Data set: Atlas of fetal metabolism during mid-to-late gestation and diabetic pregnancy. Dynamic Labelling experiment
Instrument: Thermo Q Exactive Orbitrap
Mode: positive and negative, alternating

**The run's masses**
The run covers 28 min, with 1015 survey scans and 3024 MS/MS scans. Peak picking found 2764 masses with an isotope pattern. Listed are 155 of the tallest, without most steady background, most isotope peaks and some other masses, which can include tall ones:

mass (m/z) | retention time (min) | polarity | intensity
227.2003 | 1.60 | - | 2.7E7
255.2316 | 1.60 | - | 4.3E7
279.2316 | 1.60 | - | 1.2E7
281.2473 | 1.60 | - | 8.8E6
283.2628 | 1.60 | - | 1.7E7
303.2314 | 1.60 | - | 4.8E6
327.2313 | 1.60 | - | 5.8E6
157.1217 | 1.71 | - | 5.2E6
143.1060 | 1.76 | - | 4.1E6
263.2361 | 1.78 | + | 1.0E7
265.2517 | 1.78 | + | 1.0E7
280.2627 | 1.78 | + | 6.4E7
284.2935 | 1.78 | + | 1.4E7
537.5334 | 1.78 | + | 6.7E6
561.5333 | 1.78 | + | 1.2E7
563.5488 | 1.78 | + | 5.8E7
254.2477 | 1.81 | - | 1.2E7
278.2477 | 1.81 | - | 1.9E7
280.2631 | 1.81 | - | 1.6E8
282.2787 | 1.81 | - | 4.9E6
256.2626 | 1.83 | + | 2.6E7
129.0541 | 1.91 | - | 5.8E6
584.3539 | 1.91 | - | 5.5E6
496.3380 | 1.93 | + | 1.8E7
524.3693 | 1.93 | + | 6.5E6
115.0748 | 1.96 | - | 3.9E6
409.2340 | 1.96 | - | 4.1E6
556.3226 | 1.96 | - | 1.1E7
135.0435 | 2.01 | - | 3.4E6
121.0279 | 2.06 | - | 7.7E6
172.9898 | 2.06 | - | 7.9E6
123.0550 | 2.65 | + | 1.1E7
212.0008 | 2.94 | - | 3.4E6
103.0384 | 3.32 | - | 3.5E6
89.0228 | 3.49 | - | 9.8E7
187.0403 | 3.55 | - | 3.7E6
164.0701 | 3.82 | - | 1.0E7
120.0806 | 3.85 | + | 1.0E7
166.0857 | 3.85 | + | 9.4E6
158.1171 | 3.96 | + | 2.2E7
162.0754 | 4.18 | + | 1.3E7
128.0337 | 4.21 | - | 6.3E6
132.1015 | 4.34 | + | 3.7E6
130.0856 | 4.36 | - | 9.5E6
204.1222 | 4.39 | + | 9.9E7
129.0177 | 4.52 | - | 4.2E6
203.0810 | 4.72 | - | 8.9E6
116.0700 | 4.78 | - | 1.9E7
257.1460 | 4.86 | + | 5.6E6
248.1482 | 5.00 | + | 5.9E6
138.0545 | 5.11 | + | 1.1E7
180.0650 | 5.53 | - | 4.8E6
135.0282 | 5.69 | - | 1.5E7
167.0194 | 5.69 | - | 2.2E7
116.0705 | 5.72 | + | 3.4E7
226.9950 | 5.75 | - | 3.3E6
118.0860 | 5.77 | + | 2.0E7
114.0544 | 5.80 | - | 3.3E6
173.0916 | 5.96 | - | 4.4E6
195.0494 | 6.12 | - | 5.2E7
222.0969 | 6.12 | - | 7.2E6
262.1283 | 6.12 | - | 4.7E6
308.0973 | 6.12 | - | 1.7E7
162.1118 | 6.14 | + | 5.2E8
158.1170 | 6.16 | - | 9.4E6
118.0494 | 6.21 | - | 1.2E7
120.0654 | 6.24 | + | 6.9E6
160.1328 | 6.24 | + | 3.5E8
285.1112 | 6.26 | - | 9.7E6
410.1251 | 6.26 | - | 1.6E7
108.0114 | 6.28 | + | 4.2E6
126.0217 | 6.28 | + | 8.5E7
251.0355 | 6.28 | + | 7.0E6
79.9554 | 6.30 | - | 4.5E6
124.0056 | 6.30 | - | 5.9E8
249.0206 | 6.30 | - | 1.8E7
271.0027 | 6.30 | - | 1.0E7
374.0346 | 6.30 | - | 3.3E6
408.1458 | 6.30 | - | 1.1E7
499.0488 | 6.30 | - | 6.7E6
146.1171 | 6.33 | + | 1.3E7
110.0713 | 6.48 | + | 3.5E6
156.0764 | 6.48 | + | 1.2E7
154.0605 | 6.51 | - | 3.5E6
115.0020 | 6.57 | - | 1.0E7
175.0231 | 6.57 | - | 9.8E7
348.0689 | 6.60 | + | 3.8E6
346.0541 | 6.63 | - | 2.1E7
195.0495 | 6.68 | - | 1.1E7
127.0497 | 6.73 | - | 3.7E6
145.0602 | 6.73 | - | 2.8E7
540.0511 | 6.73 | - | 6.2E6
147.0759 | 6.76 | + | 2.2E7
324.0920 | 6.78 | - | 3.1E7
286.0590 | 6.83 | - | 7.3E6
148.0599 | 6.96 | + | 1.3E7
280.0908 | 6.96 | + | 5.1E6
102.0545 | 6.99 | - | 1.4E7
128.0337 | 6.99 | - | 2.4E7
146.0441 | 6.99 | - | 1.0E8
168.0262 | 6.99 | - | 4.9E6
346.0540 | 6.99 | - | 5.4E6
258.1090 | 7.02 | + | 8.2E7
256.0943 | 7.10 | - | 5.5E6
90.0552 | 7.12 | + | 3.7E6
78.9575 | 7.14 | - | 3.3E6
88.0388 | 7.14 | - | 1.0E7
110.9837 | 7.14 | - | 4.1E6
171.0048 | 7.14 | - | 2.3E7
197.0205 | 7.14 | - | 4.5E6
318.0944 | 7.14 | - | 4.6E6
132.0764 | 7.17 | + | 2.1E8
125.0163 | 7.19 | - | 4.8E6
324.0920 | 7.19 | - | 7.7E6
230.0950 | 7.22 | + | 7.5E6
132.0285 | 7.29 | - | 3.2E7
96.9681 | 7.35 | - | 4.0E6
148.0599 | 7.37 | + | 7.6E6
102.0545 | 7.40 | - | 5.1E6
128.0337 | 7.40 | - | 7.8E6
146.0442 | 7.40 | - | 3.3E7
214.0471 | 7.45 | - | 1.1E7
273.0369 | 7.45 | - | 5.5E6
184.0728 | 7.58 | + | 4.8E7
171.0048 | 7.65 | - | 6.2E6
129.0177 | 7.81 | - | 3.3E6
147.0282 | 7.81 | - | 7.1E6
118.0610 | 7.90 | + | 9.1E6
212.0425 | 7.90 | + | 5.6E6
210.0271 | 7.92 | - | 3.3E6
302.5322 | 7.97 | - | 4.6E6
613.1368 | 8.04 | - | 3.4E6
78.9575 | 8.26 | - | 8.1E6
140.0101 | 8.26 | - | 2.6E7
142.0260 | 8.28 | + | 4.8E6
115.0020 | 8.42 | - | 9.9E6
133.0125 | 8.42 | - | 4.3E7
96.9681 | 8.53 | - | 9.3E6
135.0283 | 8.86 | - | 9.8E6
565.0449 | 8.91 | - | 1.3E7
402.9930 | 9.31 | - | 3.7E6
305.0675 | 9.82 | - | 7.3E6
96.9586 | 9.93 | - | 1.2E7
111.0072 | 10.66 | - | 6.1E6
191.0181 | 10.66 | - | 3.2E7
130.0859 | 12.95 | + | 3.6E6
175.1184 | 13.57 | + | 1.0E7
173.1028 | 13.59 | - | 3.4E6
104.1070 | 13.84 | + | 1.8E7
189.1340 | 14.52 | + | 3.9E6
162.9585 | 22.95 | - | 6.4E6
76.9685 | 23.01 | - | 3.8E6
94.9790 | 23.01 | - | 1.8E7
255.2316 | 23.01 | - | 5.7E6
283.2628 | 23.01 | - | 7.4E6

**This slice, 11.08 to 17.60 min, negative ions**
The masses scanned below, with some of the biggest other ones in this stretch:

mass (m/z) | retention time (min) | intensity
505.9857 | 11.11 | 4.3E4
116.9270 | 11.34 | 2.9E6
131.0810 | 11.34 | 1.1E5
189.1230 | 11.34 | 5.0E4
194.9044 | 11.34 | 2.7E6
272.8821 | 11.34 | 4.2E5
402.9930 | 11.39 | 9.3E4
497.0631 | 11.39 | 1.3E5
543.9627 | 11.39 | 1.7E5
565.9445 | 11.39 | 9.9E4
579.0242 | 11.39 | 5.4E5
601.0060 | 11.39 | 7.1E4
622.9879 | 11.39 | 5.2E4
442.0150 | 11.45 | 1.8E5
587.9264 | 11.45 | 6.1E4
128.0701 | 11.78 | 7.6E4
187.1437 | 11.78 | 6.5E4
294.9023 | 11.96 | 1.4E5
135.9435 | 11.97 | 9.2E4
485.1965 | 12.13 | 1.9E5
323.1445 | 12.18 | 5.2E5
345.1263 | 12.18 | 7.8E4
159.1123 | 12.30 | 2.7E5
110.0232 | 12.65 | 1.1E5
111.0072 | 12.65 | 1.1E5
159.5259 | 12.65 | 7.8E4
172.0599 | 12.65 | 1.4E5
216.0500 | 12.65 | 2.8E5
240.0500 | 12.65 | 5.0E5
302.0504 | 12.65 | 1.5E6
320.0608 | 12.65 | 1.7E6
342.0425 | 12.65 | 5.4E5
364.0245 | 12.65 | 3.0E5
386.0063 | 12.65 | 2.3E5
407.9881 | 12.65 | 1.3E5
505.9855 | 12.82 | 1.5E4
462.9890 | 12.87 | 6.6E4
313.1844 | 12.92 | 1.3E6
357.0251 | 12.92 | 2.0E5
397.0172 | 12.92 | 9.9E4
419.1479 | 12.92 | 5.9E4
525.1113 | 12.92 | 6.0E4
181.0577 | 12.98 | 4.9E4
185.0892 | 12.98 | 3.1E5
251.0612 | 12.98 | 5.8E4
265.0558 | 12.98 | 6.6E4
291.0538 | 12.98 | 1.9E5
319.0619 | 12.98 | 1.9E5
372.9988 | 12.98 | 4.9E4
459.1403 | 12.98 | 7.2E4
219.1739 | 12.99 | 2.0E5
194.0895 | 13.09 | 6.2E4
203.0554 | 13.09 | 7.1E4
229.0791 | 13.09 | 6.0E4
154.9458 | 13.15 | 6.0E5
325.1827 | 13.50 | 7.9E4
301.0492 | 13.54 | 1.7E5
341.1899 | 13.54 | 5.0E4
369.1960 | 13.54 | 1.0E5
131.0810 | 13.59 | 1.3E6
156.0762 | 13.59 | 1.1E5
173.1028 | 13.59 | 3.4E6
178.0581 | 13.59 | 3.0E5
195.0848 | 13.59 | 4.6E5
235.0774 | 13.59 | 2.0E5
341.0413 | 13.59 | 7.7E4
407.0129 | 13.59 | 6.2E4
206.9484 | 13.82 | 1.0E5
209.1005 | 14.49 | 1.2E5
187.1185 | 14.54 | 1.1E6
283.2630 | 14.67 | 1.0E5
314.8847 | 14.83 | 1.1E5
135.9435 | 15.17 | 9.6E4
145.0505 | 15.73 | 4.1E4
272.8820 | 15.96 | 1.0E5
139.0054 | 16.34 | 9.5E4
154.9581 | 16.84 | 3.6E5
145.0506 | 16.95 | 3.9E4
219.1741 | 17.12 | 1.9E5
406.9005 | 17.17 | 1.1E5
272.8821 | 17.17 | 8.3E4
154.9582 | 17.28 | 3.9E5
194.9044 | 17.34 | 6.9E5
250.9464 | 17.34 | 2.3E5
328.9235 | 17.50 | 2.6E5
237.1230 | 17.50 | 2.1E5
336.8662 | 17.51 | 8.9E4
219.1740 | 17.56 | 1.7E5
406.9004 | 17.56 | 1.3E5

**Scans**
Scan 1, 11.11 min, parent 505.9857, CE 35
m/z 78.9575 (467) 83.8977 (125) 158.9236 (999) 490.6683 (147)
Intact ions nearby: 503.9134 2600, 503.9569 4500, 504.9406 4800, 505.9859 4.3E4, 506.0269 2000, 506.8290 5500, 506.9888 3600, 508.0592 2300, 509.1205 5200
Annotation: Likely formula C10H16N5O13P3 ([M-H]-, ion C10H15N5O13P3-). Some main peaks are unassigned, so the spectrum may be mixed.

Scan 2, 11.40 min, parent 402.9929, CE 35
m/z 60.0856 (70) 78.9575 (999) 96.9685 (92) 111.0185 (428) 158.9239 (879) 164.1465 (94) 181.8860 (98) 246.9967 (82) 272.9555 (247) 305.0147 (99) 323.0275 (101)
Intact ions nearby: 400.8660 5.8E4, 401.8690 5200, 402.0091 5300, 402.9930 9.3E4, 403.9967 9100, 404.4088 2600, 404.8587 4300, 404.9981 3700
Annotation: The ion is C9H13N2O12P2-. Some main peaks are unassigned, so the spectrum may be mixed.

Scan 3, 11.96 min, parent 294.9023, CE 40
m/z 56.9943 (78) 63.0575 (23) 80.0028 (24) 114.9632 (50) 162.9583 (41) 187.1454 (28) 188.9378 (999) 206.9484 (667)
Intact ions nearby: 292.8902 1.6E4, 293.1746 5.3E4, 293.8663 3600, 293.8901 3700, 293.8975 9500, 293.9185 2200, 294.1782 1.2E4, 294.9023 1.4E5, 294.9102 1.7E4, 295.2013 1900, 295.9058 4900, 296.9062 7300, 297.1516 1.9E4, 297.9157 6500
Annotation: Reads as inorganic or metal-containing ion. Estimated probability 0.80.

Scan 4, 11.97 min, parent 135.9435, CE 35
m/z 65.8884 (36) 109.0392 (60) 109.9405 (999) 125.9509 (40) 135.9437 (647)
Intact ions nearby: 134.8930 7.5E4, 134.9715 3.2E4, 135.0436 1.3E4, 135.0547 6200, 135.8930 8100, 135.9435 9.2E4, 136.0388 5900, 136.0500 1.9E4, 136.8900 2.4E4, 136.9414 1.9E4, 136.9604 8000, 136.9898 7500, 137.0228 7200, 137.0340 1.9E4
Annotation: Reads as inorganic or metal-containing ion. Estimated probability 0.65.

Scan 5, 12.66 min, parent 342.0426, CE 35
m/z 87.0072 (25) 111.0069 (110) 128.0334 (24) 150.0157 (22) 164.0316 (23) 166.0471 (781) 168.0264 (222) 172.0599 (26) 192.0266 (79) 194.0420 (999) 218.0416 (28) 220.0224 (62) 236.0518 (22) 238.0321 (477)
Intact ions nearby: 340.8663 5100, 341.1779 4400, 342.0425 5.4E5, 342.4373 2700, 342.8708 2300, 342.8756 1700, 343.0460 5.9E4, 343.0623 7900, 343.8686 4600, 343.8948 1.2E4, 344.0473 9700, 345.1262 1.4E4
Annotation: Likely formula C11H15NO10 ([M+Na-2H]-, ion C11H13NNaO10-). Another ion of the same compound would help confirm this. Estimated probability 0.93.
Peaks: m/z 238.0321 C8H9NNaO6-; m/z 220.0224 C8H7NNaO5-; m/z 192.0266 C7H7NNaO4-; m/z 111.0069 C3H4NaO3-

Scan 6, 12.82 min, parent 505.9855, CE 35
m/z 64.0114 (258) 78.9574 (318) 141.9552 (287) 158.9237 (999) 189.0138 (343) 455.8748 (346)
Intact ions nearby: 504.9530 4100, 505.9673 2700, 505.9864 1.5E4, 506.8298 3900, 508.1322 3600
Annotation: Likely formula C10H16N5O13P3 ([M-H]-, ion C10H15N5O13P3-). Some main peaks are unassigned, so the spectrum may be mixed.

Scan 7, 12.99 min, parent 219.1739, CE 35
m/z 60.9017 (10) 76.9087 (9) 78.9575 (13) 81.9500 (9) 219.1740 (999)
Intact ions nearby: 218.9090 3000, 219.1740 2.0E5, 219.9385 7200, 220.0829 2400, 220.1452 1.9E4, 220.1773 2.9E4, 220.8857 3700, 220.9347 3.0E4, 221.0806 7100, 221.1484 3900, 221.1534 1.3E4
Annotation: Ion formula probably C15H23O-.

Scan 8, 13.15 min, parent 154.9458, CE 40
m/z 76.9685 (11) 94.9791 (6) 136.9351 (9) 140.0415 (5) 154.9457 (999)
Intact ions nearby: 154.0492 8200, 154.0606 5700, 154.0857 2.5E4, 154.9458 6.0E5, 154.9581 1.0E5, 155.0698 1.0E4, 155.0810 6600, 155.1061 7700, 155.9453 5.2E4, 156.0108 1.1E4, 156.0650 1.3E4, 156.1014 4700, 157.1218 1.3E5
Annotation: Reads as inorganic or metal-containing ion. Estimated probability 0.65.

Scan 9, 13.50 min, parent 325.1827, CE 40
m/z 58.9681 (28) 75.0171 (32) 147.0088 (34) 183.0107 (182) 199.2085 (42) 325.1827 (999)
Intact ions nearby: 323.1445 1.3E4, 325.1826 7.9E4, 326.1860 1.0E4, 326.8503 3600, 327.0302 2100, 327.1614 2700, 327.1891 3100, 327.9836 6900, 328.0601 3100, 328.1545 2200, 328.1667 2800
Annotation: Ion formula probably C18H29O3S-.

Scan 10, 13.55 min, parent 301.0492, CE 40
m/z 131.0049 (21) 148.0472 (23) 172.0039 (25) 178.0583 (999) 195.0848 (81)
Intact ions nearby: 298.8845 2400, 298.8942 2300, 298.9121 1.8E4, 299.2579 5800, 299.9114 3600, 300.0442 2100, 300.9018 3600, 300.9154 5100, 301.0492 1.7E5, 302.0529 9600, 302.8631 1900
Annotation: Tentative formulas, best first: C11H13N2O6S- 0.22.

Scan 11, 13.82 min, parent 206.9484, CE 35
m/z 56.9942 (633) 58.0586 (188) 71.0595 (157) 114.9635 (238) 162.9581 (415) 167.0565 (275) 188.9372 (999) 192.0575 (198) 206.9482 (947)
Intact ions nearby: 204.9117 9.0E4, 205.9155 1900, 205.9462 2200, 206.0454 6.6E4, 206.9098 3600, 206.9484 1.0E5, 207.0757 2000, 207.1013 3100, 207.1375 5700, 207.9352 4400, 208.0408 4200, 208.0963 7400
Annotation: Reads as inorganic or metal-containing ion. Estimated probability 0.80.

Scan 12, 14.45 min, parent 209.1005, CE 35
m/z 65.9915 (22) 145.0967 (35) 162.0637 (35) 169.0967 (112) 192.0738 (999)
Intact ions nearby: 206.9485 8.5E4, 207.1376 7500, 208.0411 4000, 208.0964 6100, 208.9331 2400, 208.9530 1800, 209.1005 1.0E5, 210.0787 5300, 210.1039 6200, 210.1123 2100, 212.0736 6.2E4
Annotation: The ion is C7H14N4NaO2-. Another ion of the same compound would help confirm this.

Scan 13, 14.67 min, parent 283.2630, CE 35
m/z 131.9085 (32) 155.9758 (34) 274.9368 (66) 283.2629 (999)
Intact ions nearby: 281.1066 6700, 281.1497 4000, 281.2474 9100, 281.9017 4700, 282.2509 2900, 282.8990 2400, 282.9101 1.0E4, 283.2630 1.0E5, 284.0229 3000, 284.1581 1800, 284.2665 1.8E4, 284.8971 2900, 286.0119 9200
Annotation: The ion is C18H35O2-.

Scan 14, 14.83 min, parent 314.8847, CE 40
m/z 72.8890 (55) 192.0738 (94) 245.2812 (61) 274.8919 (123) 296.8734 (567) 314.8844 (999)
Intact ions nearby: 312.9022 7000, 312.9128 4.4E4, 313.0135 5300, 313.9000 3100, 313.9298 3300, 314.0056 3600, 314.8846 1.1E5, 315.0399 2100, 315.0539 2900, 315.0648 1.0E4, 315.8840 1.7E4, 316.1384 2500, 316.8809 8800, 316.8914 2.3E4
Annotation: Reads as inorganic or metal-containing ion. Estimated probability 0.65.

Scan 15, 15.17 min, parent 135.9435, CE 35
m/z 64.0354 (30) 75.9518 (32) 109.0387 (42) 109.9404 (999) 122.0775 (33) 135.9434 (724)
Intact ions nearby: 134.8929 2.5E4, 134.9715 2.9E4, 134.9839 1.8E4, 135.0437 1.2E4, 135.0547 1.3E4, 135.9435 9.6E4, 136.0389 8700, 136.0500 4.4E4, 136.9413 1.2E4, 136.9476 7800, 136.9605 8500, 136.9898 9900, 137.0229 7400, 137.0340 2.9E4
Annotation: Reads as inorganic or metal-containing ion. Estimated probability 0.65.

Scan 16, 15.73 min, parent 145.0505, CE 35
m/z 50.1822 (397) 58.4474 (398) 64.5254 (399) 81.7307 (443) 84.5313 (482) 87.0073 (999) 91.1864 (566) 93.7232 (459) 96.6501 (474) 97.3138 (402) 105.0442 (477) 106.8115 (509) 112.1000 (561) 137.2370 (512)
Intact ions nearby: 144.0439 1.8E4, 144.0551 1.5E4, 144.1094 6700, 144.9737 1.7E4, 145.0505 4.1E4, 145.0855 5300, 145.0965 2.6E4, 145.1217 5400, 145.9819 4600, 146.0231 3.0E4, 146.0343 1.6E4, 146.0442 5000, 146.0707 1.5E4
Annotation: Ion formula probably C6H9O4-. Some main peaks are unassigned, so the spectrum may be mixed. The spectrum may be mixed.

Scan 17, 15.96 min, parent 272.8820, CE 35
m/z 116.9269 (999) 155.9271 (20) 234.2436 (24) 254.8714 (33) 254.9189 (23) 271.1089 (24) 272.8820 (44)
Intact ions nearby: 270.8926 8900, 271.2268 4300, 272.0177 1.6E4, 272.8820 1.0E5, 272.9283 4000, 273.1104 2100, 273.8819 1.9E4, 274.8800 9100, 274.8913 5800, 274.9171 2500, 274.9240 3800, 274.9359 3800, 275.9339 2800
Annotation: Reads as inorganic or metal-containing ion. This scan alone may not settle the call. Estimated probability 0.78.

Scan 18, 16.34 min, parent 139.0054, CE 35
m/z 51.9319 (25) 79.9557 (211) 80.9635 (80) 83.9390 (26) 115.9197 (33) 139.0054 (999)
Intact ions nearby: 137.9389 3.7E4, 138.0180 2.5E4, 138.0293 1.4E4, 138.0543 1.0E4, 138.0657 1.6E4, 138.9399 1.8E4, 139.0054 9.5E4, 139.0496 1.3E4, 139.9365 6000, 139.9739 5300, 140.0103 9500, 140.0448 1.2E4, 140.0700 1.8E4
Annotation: Reads as inorganic or metal-containing ion. Estimated probability 0.80.

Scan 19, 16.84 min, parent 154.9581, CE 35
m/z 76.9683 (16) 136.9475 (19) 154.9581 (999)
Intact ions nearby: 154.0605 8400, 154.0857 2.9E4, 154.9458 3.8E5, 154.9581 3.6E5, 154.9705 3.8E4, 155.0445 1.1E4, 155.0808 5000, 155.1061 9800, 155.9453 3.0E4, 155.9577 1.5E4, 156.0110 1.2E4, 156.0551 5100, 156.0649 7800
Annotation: Reads as inorganic or metal-containing ion. This scan alone may not settle the call. Estimated probability 0.78. The spectrum may be mixed.

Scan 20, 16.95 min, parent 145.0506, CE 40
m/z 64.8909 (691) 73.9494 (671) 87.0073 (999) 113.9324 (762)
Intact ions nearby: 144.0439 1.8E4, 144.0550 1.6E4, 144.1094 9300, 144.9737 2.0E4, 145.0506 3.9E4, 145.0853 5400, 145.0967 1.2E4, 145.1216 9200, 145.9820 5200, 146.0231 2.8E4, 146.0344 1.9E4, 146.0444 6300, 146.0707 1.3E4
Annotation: Ion formula probably C6H9O4-. Some main peaks are unassigned, so the spectrum may be mixed. The spectrum may be mixed.

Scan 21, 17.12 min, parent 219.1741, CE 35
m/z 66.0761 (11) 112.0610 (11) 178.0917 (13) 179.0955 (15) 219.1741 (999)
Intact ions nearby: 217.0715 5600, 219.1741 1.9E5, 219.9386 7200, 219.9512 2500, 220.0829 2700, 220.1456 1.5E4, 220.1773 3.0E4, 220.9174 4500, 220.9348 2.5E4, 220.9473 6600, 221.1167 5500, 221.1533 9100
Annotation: Ion formula probably C15H23O-.

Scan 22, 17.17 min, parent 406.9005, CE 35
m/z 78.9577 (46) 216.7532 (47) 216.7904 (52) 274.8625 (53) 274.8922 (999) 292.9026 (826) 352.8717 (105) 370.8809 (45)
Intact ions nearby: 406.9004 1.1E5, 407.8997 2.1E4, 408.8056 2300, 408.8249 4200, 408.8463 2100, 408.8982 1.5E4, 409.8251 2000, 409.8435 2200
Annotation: Reads as inorganic or metal-containing ion. Estimated probability 0.80.

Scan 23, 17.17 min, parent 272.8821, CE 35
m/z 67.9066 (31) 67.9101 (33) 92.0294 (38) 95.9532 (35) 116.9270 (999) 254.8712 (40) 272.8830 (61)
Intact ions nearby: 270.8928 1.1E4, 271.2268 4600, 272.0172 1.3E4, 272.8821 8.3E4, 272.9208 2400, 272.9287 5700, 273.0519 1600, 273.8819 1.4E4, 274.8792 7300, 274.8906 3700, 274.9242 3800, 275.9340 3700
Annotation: Reads as inorganic or metal-containing ion. Estimated probability 0.65.

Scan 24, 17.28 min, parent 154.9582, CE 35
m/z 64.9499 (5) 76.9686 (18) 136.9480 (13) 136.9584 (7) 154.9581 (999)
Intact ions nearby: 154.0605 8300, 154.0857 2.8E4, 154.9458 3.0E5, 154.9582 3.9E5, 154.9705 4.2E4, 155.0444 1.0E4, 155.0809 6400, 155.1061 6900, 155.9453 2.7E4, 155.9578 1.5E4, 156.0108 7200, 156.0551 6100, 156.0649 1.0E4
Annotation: Reads as inorganic or metal-containing ion. Estimated probability 0.80.

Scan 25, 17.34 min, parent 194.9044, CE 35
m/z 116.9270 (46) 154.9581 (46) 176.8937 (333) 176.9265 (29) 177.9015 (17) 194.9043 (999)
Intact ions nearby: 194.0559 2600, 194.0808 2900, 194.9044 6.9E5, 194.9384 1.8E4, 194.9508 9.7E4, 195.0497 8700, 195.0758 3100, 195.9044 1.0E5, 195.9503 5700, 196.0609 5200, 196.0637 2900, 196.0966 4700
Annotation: Reads as inorganic or metal-containing ion. Estimated probability 0.80.

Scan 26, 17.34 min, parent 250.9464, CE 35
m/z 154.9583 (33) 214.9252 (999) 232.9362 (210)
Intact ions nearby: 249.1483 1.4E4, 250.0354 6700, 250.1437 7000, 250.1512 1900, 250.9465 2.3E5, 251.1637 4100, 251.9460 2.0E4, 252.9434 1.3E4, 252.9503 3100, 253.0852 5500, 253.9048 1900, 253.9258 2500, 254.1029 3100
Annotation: Reads as inorganic or metal-containing ion. Estimated probability 0.80.

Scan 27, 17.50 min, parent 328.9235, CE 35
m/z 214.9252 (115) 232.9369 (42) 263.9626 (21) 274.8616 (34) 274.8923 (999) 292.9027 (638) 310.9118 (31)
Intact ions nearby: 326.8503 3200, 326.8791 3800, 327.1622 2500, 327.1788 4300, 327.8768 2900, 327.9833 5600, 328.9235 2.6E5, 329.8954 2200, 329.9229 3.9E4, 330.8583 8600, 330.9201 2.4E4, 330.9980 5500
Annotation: Reads as inorganic or metal-containing ion. Estimated probability 0.80.

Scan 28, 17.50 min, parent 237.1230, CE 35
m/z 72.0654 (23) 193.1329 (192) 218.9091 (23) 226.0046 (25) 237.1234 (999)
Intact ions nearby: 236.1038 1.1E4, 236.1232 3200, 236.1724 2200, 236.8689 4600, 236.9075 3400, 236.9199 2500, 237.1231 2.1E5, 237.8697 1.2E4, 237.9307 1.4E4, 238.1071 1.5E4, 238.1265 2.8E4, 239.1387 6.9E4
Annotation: The ion is C12H17N2O3-. This scan alone may not settle the call.

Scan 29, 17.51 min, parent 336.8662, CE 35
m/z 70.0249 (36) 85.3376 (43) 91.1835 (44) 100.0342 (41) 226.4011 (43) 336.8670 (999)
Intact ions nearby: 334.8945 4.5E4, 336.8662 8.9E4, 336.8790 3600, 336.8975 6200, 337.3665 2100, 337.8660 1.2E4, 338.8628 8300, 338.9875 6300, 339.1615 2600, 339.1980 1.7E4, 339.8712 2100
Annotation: Reads as inorganic or metal-containing ion. This scan alone may not settle the call. Estimated probability 0.78.

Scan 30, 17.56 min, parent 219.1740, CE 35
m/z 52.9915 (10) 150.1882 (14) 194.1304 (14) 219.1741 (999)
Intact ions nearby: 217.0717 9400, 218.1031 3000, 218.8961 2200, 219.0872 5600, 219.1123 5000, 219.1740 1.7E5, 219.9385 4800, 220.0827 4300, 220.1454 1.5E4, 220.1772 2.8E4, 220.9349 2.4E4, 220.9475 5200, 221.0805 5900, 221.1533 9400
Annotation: Ion formula probably C15H23O-.

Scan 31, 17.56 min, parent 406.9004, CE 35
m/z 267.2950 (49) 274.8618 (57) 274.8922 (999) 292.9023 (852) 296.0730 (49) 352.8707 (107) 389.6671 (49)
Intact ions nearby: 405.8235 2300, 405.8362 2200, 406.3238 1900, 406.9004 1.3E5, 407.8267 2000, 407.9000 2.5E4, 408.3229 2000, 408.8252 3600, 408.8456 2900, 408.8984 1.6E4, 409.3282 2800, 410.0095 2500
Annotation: Reads as inorganic or metal-containing ion. Estimated probability 0.80.

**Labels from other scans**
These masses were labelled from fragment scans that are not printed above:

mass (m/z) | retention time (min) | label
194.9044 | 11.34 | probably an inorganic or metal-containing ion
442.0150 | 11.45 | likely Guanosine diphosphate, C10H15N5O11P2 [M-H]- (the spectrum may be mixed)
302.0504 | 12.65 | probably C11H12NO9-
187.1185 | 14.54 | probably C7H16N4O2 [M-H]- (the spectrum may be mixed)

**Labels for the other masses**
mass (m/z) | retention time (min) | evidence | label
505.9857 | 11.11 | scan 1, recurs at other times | probably C10H16N5O13P3 [M-H]- (the spectrum may be mixed) (perhaps background, or a peak's tail)
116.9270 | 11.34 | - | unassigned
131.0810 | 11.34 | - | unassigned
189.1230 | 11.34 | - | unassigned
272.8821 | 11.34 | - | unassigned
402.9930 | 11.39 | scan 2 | probably C9H13N2O12P2- (the spectrum may be mixed)
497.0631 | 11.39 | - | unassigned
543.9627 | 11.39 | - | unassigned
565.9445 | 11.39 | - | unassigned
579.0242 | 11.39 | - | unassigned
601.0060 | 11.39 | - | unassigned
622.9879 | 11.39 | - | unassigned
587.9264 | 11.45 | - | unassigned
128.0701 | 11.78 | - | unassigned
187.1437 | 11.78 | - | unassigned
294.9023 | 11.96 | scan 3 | probably an inorganic or metal-containing ion
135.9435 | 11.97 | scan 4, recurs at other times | probably an inorganic or metal-containing ion (perhaps background, or a peak's tail)
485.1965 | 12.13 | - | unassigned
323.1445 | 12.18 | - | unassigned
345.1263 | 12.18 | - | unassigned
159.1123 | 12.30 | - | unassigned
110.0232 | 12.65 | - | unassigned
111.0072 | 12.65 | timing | probably an in-source fragment of the molecule that gives 342.0425 (C11H15NO10)
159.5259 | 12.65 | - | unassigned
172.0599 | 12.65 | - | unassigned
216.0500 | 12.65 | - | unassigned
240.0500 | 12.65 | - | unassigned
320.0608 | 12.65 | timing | probably [M-H]- of the molecule that gives 342.0425 (C11H15NO10)
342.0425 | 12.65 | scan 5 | probably C11H15NO10 [M+Na-2H]-
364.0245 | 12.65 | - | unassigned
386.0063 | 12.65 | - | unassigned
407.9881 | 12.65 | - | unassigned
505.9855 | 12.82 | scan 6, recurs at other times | probably C10H16N5O13P3 [M-H]- (the spectrum may be mixed) (perhaps background, or a peak's tail)
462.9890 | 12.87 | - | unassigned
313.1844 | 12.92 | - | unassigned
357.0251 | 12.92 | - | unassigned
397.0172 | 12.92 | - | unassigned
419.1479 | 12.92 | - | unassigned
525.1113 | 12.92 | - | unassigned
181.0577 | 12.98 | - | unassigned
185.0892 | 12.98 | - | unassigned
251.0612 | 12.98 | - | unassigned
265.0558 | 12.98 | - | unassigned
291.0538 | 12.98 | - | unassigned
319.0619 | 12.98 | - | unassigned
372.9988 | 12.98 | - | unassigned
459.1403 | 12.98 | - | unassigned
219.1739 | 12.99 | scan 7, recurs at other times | tentatively C15H23O- (perhaps background, or a peak's tail)
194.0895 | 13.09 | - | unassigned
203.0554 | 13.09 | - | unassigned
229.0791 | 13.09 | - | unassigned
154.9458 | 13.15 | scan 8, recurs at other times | probably an inorganic or metal-containing ion (perhaps background, or a peak's tail)
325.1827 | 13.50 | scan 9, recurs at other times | tentatively C18H29O3S- (perhaps background, or a peak's tail)
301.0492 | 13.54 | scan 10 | unassigned
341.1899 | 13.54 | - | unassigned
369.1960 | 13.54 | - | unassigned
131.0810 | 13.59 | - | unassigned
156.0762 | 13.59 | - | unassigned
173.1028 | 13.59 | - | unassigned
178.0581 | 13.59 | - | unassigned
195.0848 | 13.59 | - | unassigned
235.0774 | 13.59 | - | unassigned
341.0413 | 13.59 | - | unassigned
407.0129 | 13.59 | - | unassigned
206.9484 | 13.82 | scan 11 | probably an inorganic or metal-containing ion
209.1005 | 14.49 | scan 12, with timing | probably [M+Na-2H]- of the molecule that gives 187.1185 (C7H16N4O2)
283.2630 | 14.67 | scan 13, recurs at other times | probably C18H35O2- (perhaps background, or a peak's tail)
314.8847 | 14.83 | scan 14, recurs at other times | probably an inorganic or metal-containing ion (perhaps background, or a peak's tail)
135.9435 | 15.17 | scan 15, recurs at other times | probably an inorganic or metal-containing ion (perhaps background, or a peak's tail)
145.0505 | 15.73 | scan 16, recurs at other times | tentatively C6H9O4- (the spectrum may be mixed) (perhaps background, or a peak's tail)
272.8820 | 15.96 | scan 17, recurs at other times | probably an inorganic or metal-containing ion (perhaps background, or a peak's tail)
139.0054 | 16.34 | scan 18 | probably an inorganic or metal-containing ion
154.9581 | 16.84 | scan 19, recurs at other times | probably an inorganic or metal-containing ion (perhaps background, or a peak's tail)
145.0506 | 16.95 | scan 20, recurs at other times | tentatively C6H9O4- (the spectrum may be mixed) (perhaps background, or a peak's tail)
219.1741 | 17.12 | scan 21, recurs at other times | tentatively C15H23O- (perhaps background, or a peak's tail)
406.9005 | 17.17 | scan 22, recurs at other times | probably an inorganic or metal-containing ion (perhaps background, or a peak's tail)
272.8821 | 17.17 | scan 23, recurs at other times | probably an inorganic or metal-containing ion (perhaps background, or a peak's tail)
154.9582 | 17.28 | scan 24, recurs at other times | probably an inorganic or metal-containing ion (perhaps background, or a peak's tail)
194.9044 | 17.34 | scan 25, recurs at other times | probably an inorganic or metal-containing ion (perhaps background, or a peak's tail)
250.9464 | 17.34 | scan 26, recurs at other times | probably an inorganic or metal-containing ion (perhaps background, or a peak's tail)
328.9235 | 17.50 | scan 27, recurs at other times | probably an inorganic or metal-containing ion (perhaps background, or a peak's tail)
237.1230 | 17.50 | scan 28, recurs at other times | probably C12H17N2O3- (perhaps background, or a peak's tail)
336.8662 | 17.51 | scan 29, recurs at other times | probably an inorganic or metal-containing ion (perhaps background, or a peak's tail)
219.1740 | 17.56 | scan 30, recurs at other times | tentatively C15H23O- (perhaps background, or a peak's tail)
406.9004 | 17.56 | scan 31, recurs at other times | probably an inorganic or metal-containing ion (perhaps background, or a peak's tail)

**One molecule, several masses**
- At 12.65 min, 3 masses probably come from one molecule, C11H15NO10: 342.0425 [M+Na-2H]-, 320.0608 [M-H]- and 111.0072 fragment.
- At 14.54 min, 2 masses probably come from one molecule, C7H16N4O2: 187.1185 [M-H]- and 209.1005 [M+Na-2H]-.